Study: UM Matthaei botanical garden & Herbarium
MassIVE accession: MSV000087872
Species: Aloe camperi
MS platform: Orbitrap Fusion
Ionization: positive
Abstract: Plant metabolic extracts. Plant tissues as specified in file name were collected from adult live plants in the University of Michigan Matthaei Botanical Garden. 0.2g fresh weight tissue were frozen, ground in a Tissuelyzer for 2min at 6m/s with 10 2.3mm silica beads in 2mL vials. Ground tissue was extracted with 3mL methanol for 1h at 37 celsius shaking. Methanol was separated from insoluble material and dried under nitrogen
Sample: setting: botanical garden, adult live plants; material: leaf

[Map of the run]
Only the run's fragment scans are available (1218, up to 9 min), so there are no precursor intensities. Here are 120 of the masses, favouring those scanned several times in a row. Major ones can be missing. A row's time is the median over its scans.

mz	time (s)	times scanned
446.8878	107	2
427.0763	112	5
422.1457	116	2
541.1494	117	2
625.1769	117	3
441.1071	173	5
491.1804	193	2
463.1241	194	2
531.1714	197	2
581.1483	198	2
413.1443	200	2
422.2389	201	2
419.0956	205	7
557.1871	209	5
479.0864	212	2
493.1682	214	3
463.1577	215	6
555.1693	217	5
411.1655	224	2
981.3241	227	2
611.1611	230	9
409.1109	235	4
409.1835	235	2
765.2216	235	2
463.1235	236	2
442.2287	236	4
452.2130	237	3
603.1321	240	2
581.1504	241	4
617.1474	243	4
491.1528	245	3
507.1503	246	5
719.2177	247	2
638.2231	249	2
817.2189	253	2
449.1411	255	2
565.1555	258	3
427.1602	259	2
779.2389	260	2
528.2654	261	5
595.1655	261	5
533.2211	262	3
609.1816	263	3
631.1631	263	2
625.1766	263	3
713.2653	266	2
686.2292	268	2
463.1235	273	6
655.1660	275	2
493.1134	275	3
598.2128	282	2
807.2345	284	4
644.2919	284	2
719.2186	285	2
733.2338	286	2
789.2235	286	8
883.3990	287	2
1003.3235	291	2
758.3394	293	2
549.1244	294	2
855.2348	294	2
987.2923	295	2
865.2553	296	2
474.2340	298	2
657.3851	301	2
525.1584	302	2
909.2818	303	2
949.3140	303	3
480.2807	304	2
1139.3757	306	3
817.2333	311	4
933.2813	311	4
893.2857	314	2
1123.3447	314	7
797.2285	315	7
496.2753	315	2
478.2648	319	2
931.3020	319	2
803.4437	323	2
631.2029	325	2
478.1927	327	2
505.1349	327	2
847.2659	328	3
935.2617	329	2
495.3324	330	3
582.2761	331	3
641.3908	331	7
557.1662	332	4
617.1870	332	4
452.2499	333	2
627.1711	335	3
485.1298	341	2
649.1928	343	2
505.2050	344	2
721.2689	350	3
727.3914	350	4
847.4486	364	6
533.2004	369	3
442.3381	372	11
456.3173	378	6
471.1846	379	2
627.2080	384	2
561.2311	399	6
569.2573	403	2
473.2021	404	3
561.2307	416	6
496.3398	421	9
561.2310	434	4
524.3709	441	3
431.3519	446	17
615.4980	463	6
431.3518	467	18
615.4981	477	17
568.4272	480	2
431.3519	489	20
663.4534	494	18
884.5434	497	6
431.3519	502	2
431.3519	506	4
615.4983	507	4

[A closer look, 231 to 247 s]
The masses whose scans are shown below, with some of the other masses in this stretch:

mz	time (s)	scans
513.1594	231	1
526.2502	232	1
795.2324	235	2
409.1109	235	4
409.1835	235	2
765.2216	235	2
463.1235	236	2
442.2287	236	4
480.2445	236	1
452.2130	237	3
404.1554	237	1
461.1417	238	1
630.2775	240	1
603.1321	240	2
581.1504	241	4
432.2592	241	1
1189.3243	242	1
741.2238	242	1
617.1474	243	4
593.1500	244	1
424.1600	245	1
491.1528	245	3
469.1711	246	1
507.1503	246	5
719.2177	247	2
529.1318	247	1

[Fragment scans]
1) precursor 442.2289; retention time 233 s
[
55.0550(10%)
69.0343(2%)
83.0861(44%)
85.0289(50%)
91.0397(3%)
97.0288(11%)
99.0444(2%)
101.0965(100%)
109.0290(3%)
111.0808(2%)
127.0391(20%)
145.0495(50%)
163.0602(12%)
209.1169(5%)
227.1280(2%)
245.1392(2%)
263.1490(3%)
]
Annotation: Likely formula C18H32O11 ([M+NH4]+, ion C18H36NO11+).
Annotated peaks:
  55.0550: C4H7+
  83.0861: C6H11+
  85.0289: C4H5O2+
  97.0288: C5H5O2+
  101.0965: C6H13O+
  127.0391: C6H7O3+
  145.0495: C6H9O4+
  163.0602: C6H11O5+
  209.1169: C12H17O3+

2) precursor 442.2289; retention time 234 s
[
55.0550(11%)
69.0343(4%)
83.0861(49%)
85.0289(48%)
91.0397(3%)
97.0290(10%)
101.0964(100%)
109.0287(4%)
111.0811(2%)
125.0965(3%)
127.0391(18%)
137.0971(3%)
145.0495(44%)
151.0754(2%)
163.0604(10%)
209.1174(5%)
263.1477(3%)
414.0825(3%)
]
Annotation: Likely formula C18H32O11 ([M+NH4]+, ion C18H36NO11+).
Annotated peaks:
  55.0550: C4H7+
  83.0861: C6H11+
  85.0289: C4H5O2+
  97.0290: C5H5O2+
  101.0964: C6H13O+
  127.0391: C6H7O3+
  145.0495: C6H9O4+
  163.0604: C6H11O5+
  209.1174: C12H17O3+

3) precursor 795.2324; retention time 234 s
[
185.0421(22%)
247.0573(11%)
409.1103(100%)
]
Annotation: Composition C34H44NaO20+; not identified further.
Annotated peaks:
  185.0421: C6H10NaO5+
  247.0573: C11H12NaO5+
  409.1103: C17H22NaO10+

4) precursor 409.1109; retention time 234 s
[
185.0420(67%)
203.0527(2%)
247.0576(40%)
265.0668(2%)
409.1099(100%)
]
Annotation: Tentatively Sinapoylhexoside, COc1cc(C=CC(=O)OC2OC(CO)C(O)C(O)C2O)cc(OC)c1O or a related isomer (C17H22O10, [M+Na]+).
Ranked candidates for C17H22O10 [M+Na]+:
  Sinapoylhexoside, COc1cc(C=CC(=O)OC2OC(CO)C(O)C(O)C2O)cc(OC)c1O (0.13)
  Sinapic acid O-glucoside, COc1cc(C=CC(=O)O)cc(OC)c1OC1OC(CO)C(O)C(O)C1O (0.07)
  other (0.80)
Annotated peaks:
  185.0420: C6H10NaO5+
  247.0576: C11H12NaO5+
  409.1099: C17H22NaO10+ (precursor)

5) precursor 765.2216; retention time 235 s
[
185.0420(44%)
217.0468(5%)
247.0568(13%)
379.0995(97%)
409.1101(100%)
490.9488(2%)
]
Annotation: Tentative composition C33H42NaO19+.
Annotated peaks:
  185.0420: C6H10NaO5+
  217.0468: C10H10NaO4+
  247.0568: C11H12NaO5+
  379.0995: C16H20NaO9+
  409.1101: C17H22NaO10+

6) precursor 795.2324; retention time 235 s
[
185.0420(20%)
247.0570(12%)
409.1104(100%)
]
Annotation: Comes out with scan 4, and together they fit one molecule, C17H22O10, as [M+Na]+ there and [2M+Na]+ here. So this ion is probably C34H44NaO20+.
Annotated peaks:
  185.0420: C6H10NaO5+
  247.0570: C11H12NaO5+
  409.1104: C17H22NaO10+

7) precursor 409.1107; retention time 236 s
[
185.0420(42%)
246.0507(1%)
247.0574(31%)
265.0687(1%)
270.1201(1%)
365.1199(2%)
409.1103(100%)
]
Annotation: Tentatively Sinapic acid O-glucoside, COc1cc(C=CC(=O)O)cc(OC)c1OC1OC(CO)C(O)C(O)C1O or a related isomer (C17H22O10, [M+Na]+).
Annotated peaks:
  185.0420: C6H10NaO5+
  247.0574: C11H12NaO5+
  365.1199: C16H22NaO8+
  409.1103: C17H22NaO10+ (precursor)

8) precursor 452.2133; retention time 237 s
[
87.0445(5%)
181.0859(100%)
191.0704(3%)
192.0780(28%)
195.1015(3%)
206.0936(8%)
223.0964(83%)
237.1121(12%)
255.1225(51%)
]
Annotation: Likely formula C19H30O11 ([M+NH4]+, ion C19H34NO11+).
Annotated peaks:
  87.0445: C4H7O2+
  181.0859: C10H13O3+
  192.0780: C11H12O3+•
  223.0964: C12H15O4+
  237.1121: C13H17O4+
  255.1225: C13H19O5+

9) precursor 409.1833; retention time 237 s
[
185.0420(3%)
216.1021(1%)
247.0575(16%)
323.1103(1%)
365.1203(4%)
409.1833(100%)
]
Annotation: Tentative composition C19H30NaO8+.
Annotated peaks:
  185.0420: C6H10NaO5+
  247.0575: C11H12NaO5+
  365.1203: C16H22NaO8+
  409.1833: C19H30NaO8+ (precursor)

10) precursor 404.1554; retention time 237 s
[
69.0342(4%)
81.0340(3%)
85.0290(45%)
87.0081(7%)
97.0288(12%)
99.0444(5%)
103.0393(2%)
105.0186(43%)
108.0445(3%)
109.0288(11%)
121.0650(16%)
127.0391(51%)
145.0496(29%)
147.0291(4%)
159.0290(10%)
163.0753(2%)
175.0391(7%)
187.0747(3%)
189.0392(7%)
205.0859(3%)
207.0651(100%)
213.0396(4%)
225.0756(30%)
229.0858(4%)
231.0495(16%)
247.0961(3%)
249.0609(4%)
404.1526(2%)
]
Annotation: Elutes with scan 4, and together they fit one molecule, C17H22O10, as [M+Na]+ there and [M+NH4]+ here. Going by this scan only: Tentatively O=C(O)CC(=O)OCC1OC(OCCc2ccc(O)cc2)C(O)C(O)C1O or a related isomer (C17H22O10, [M+NH4]+).
Ranked candidates for C17H22O10 [M+NH4]+:
  O=C(O)CC(=O)OCC1OC(OCCc2ccc(O)cc2)C(O)C(O)C1O (0.23)
  O=C(O)CC(=O)OCC1OC(Oc2ccc(CCO)cc2)C(O)C(O)C1O (in silico) (0.04)
  other (0.73)
Annotated peaks:
  69.0342: C4H5O+
  85.0290: C4H5O2+
  87.0081: C3H3O3+
  97.0288: C5H5O2+
  99.0444: C5H7O2+
  105.0186: C3H5O4+
  109.0288: C6H5O2+
  121.0650: C8H9O+
  127.0391: C6H7O3+
  145.0496: C6H9O4+
  159.0290: C6H7O5+
  175.0391: C10H7O3+
  189.0392: C7H9O6+
  207.0651: C11H11O4+
  225.0756: C11H13O5+
  229.0858: C14H13O3+
  231.0495: C9H11O7+
  249.0609: C9H13O8+
  404.1526: C17H26NO10+ (precursor)

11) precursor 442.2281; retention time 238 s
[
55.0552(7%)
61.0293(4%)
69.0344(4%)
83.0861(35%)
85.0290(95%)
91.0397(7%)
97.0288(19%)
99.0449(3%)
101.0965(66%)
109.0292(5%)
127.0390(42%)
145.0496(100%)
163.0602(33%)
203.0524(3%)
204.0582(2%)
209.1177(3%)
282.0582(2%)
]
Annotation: Likely formula C18H32O11 ([M+NH4]+, ion C18H36NO11+).
Annotated peaks:
  55.0552: C4H7+
  69.0344: C4H5O+
  83.0861: C6H11+
  85.0290: C4H5O2+
  91.0397: C3H7O3+
  97.0288: C5H5O2+
  101.0965: C6H13O+
  109.0292: C6H5O2+
  127.0390: C6H7O3+
  145.0496: C6H9O4+
  163.0602: C6H11O5+

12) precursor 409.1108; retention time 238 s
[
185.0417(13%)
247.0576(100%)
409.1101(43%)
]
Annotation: Likely formula C17H22O10 ([M+Na]+, ion C17H22NaO10+).
Annotated peaks:
  185.0417: C6H10NaO5+
  247.0576: C11H12NaO5+
  409.1101: C17H22NaO10+ (precursor)

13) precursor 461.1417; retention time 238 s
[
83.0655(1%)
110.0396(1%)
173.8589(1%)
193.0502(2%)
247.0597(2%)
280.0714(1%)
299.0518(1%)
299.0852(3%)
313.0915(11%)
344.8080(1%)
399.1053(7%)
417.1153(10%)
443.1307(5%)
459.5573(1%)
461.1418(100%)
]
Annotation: Composition C21H26NaO10+; not identified further.
Annotated peaks:
  193.0502: C10H9O4+
  247.0597: C13H11O5+
  280.0714: C15H13NaO4+•
  299.0518: C14H12NaO6+
  313.0915: C14H17O8+
  399.1053: C19H20NaO8+
  417.1153: C19H22NaO9+
  443.1307: C21H24NaO9+
  461.1418: C21H26NaO10+ (precursor)

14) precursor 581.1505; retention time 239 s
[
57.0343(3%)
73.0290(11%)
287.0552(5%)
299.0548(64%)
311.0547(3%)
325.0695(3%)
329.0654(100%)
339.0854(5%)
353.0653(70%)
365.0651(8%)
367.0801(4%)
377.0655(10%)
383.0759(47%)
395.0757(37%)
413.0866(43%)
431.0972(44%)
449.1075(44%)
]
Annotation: Composition C26H29O15+; not identified further.
Annotated peaks:
  73.0290: C3H5O2+
  287.0552: C15H11O6+
  299.0548: C16H11O6+
  329.0654: C17H13O7+
  339.0854: C19H15O6+
  353.0653: C19H13O7+
  383.0759: C20H15O8+
  413.0866: C21H17O9+
  431.0972: C21H19O10+
  449.1075: C21H21O11+

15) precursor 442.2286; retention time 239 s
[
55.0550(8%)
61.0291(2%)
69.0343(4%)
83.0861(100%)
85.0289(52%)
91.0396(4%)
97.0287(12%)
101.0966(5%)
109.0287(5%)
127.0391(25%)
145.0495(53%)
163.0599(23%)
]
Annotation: Likely formula C18H32O11 ([M+NH4]+, ion C18H36NO11+). Likely class: Fatty Acyls.
Annotated peaks:
  55.0550: C4H7+
  83.0861: C6H11+
  85.0289: C4H5O2+
  91.0396: C3H7O3+
  97.0287: C5H5O2+
  101.0966: C6H13O+
  109.0287: C6H5O2+
  127.0391: C6H7O3+
  145.0495: C6H9O4+
  163.0599: C6H11O5+

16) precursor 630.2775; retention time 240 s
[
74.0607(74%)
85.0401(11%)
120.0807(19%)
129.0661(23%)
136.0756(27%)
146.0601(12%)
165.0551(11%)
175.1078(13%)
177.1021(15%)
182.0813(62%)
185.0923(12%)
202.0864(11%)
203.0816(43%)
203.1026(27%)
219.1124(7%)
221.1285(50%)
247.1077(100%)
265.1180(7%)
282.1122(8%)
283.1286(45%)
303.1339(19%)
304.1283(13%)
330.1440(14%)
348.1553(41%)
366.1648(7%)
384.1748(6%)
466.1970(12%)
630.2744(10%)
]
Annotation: Tentative composition C30H40N5O10+.
Annotated peaks:
  74.0607: C3H8NO+
  85.0401: C3H5N2O+
  120.0807: C8H10N+
  129.0661: C5H9N2O2+
  136.0756: C8H10NO+
  146.0601: C9H8NO+
  165.0551: C9H9O3+
  175.1078: C7H15N2O3+
  177.1021: C10H13N2O+
  182.0813: C9H12NO3+
  185.0923: C8H13N2O3+
  202.0864: C12H12NO2+
  203.0816: C11H11N2O2+
  203.1026: C8H15N2O4+
  219.1124: C12H15N2O2+
  221.1285: C12H17N2O2+
  247.1077: C13H15N2O3+
  265.1180: C13H17N2O4+
  282.1122: C17H16NO3+
  283.1286: C13H19N2O5+
  303.1339: C16H19N2O4+
  304.1283: C15H18N3O4+
  330.1440: C17H20N3O4+
  348.1553: C17H22N3O5+
  366.1648: C17H24N3O6+
  466.1970: C25H28N3O6+
  630.2744: C30H40N5O10+ (precursor)

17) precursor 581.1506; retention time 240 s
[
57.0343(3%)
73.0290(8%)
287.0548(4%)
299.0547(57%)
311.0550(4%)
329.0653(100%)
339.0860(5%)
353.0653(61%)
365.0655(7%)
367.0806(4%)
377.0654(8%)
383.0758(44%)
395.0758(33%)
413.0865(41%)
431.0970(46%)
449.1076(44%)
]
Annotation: Composition C26H29O15+; not identified further.
Annotated peaks:
  73.0290: C3H5O2+
  287.0548: C15H11O6+
  299.0547: C16H11O6+
  329.0653: C17H13O7+
  339.0860: C19H15O6+
  353.0653: C19H13O7+
  367.0806: C20H15O7+
  383.0758: C20H15O8+
  413.0865: C21H17O9+
  431.0970: C21H19O10+
  449.1076: C21H21O11+

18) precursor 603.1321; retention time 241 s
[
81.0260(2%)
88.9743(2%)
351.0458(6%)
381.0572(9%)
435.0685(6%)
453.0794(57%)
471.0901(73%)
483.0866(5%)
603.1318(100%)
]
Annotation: Tentatively O=c1cc(-c2ccc(O)c(O)c2)oc2cc(O)c(C3OC(CO)C(O)C(O)C3OC3OCC(O)C(O)C3O)c(O)c12 or a related isomer (C26H28O15, [M+Na]+).
Annotated peaks:
  381.0572: C18H14NaO8+
  435.0685: C21H16NaO9+
  453.0794: C21H18NaO10+
  471.0901: C21H20NaO11+
  603.1318: C26H28NaO15+ (precursor)

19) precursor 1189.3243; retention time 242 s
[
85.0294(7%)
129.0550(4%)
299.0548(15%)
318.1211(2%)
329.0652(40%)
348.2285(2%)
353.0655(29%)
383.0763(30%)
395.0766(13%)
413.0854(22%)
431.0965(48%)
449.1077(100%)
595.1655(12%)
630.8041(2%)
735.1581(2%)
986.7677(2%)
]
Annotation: Composition C54H61O30+; not identified further.
Ranked candidates for C27H30O15 [2M+H]+:
  2''-O-rhamnosylisoorietin, CC1OC(OC2C(c3c(O)cc4oc(-c5ccc(O)c(O)c5)cc(=O)c4c3O)OC(CO)C(O)C2O)C(O)C(O)C1O (0.08)
  Orientin 2''-O-rhamnoside, CC1OC(OC2C(c3c(O)cc(O)c4c(=O)cc(-c5ccc(O)c(O)c5)oc34)OC(CO)C(O)C2O)C(O)C(O)C1O (0.06)
  CC1OC(OC2C(c3c(O)cc(O)c4c(=O)c(O)c(-c5ccc(O)cc5)oc34)OC(CO)C(O)C2O)C(O)C(O)C1O (0.04)
  other (0.82)
Annotated peaks:
  85.0294: C4H5O2+
  299.0548: C16H11O6+
  329.0652: C17H13O7+
  353.0655: C19H13O7+
  383.0763: C20H15O8+
  395.0766: C21H15O8+
  413.0854: C21H17O9+
  431.0965: C21H19O10+
  449.1077: C21H21O11+

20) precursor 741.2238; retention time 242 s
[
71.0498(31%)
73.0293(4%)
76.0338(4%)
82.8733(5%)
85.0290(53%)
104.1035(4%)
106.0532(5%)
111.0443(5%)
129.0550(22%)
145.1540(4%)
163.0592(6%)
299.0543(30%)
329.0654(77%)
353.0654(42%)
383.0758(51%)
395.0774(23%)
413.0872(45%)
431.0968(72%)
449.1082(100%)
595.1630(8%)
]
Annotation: Likely formula C33H40O19 ([M+H]+, ion C33H41O19+). Likely class: Flavonoids.
Annotated peaks:
  71.0498: C4H7O+
  73.0293: C3H5O2+
  85.0290: C4H5O2+
  111.0443: C6H7O2+
  129.0550: C6H9O3+
  299.0543: C16H11O6+
  329.0654: C17H13O7+
  353.0654: C19H13O7+
  383.0758: C20H15O8+
  395.0774: C21H15O8+
  413.0872: C21H17O9+
  431.0968: C21H19O10+
  449.1082: C21H21O11+

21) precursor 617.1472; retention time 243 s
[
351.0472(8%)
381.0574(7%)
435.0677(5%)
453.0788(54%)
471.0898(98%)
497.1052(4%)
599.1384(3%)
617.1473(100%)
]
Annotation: Likely 2''-O-rhamnosylisoorietin, CC1OC(OC2C(c3c(O)cc4oc(-c5ccc(O)c(O)c5)cc(=O)c4c3O)OC(CO)C(O)C2O)C(O)C(O)C1O or a close isomer (C27H30O15, [M+Na]+).
Ranked candidates for C27H30O15 [M+Na]+:
  2''-O-rhamnosylisoorietin, CC1OC(OC2C(c3c(O)cc4oc(-c5ccc(O)c(O)c5)cc(=O)c4c3O)OC(CO)C(O)C2O)C(O)C(O)C1O (0.26)
  Orientin 2''-O-rhamnoside, CC1OC(OC2C(c3c(O)cc(O)c4c(=O)cc(-c5ccc(O)c(O)c5)oc34)OC(CO)C(O)C2O)C(O)C(O)C1O (0.06)
  CC1OC(OC2C(c3c(O)cc(O)c4c(=O)c(O)c(-c5ccc(O)cc5)oc34)OC(CO)C(O)C2O)C(O)C(O)C1O (0.03)
  other (0.65)
Annotated peaks:
  351.0472: C17H12NaO7+
  381.0574: C18H14NaO8+
  435.0677: C21H16NaO9+
  453.0788: C21H18NaO10+
  471.0898: C21H20NaO11+
  497.1052: C23H22NaO11+
  617.1473: C27H30NaO15+ (precursor)

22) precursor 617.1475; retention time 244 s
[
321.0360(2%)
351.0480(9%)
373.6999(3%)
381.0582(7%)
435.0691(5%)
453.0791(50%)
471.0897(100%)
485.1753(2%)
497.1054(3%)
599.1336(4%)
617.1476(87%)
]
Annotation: Likely 2''-O-rhamnosylisoorietin, CC1OC(OC2C(c3c(O)cc4oc(-c5ccc(O)c(O)c5)cc(=O)c4c3O)OC(CO)C(O)C2O)C(O)C(O)C1O or a close isomer (C27H30O15, [M+Na]+).
Ranked candidates for C27H30O15 [M+Na]+:
  2''-O-rhamnosylisoorietin, CC1OC(OC2C(c3c(O)cc4oc(-c5ccc(O)c(O)c5)cc(=O)c4c3O)OC(CO)C(O)C2O)C(O)C(O)C1O (0.26)
  Orientin 2''-O-rhamnoside, CC1OC(OC2C(c3c(O)cc(O)c4c(=O)cc(-c5ccc(O)c(O)c5)oc34)OC(CO)C(O)C2O)C(O)C(O)C1O (0.06)
  CC1OC(OC2C(c3c(O)cc(O)c4c(=O)c(O)c(-c5ccc(O)cc5)oc34)OC(CO)C(O)C2O)C(O)C(O)C1O (0.03)
  other (0.65)
Annotated peaks:
  351.0480: C17H12NaO7+
  381.0582: C18H14NaO8+
  435.0691: C21H16NaO9+
  453.0791: C21H18NaO10+
  471.0897: C21H20NaO11+
  617.1476: C27H30NaO15+ (precursor)

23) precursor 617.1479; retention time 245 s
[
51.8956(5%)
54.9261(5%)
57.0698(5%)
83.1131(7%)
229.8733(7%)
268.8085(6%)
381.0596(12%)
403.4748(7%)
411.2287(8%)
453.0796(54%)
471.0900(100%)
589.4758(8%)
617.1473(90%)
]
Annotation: Likely 2''-O-rhamnosylisoorietin, CC1OC(OC2C(c3c(O)cc4oc(-c5ccc(O)c(O)c5)cc(=O)c4c3O)OC(CO)C(O)C2O)C(O)C(O)C1O or a close isomer (C27H30O15, [M+Na]+).
Ranked candidates for C27H30O15 [M+Na]+:
  2''-O-rhamnosylisoorietin, CC1OC(OC2C(c3c(O)cc4oc(-c5ccc(O)c(O)c5)cc(=O)c4c3O)OC(CO)C(O)C2O)C(O)C(O)C1O (0.25)
  Orientin 2''-O-rhamnoside, CC1OC(OC2C(c3c(O)cc(O)c4c(=O)cc(-c5ccc(O)c(O)c5)oc34)OC(CO)C(O)C2O)C(O)C(O)C1O (0.06)
  CC1OC(OC2C(c3c(O)cc(O)c4c(=O)c(O)c(-c5ccc(O)cc5)oc34)OC(CO)C(O)C2O)C(O)C(O)C1O (0.03)
  other (0.66)
Annotated peaks:
  57.0698: C4H9+
  453.0796: C21H18NaO10+
  471.0900: C21H20NaO11+
  617.1473: C27H30NaO15+ (precursor)

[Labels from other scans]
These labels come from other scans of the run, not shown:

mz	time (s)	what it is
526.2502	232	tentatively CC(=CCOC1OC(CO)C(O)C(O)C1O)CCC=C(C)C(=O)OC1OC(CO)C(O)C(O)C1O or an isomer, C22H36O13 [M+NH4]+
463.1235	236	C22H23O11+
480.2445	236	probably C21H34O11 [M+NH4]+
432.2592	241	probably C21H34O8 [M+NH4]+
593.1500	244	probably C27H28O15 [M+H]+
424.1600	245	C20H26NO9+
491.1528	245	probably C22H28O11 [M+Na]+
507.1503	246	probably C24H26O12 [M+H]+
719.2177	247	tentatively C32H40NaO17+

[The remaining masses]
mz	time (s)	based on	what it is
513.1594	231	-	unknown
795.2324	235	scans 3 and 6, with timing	probably [2M+Na]+ of the molecule that gives 404.1554 (C17H22O10)
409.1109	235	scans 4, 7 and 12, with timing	tentatively Sinapoylhexoside or an isomer, C17H22O10 [M+Na]+, though it may just be [M+Na]+ of the molecule that gives 404.1554 (C17H22O10)
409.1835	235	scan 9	tentatively C19H30NaO8+
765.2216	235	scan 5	tentatively C33H42NaO19+
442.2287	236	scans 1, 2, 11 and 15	probably C18H32O11 [M+NH4]+
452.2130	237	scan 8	probably C19H30O11 [M+NH4]+
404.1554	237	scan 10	tentatively O=C(O)CC(=O)OCC1OC(OCCc2ccc(O)cc2)C(O)C(O)C1O or an isomer, C17H22O10 [M+NH4]+
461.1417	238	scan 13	C21H26NaO10+
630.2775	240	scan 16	tentatively C30H40N5O10+
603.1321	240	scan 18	tentatively O=c1cc(-c2ccc(O)c(O)c2)oc2cc(O)c(C3OC(CO)C(O)C(O)C3OC3OCC(O)C(O)C3O)c(O)c12 or an isomer, C26H28O15 [M+Na]+
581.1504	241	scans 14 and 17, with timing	probably [M+H]+ of the molecule that gives 603.1321 (C26H28O15)
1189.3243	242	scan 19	C54H61O30+
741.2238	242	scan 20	probably C33H40O19 [M+H]+
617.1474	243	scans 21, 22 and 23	likely 2''-O-rhamnosylisoorietin or an isomer, C27H30O15 [M+Na]+
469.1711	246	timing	probably [M+H]+ of the molecule that gives 491.1528 (C22H28O11)
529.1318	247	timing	probably [M+Na]+ of the molecule that gives 507.1503 (C24H26O12)

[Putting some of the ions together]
- At 237 s, 2 masses probably come from one molecule, tentatively O=C(O)CC(=O)OCC1OC(OCCc2ccc(O)cc2)C(O)C(O)C1O or an isomer (C17H22O10): 404.1554 [M+NH4]+ and 795.2324 [2M+Na]+.
- At 240 s, 2 masses probably come from one molecule, tentatively O=c1cc(-c2ccc(O)c(O)c2)oc2cc(O)c(C3OC(CO)C(O)C(O)C3OC3OCC(O)C(O)C3O)c(O)c12 or an isomer (C26H28O15): 603.1321 [M+Na]+ and 581.1504 [M+H]+.
- At 245 s, 2 masses probably come from one molecule, C22H28O11: 491.1528 [M+Na]+ and 469.1711 [M+H]+.
- At 246 s, 2 masses probably come from one molecule, C24H26O12: 507.1503 [M+H]+ and 529.1318 [M+Na]+.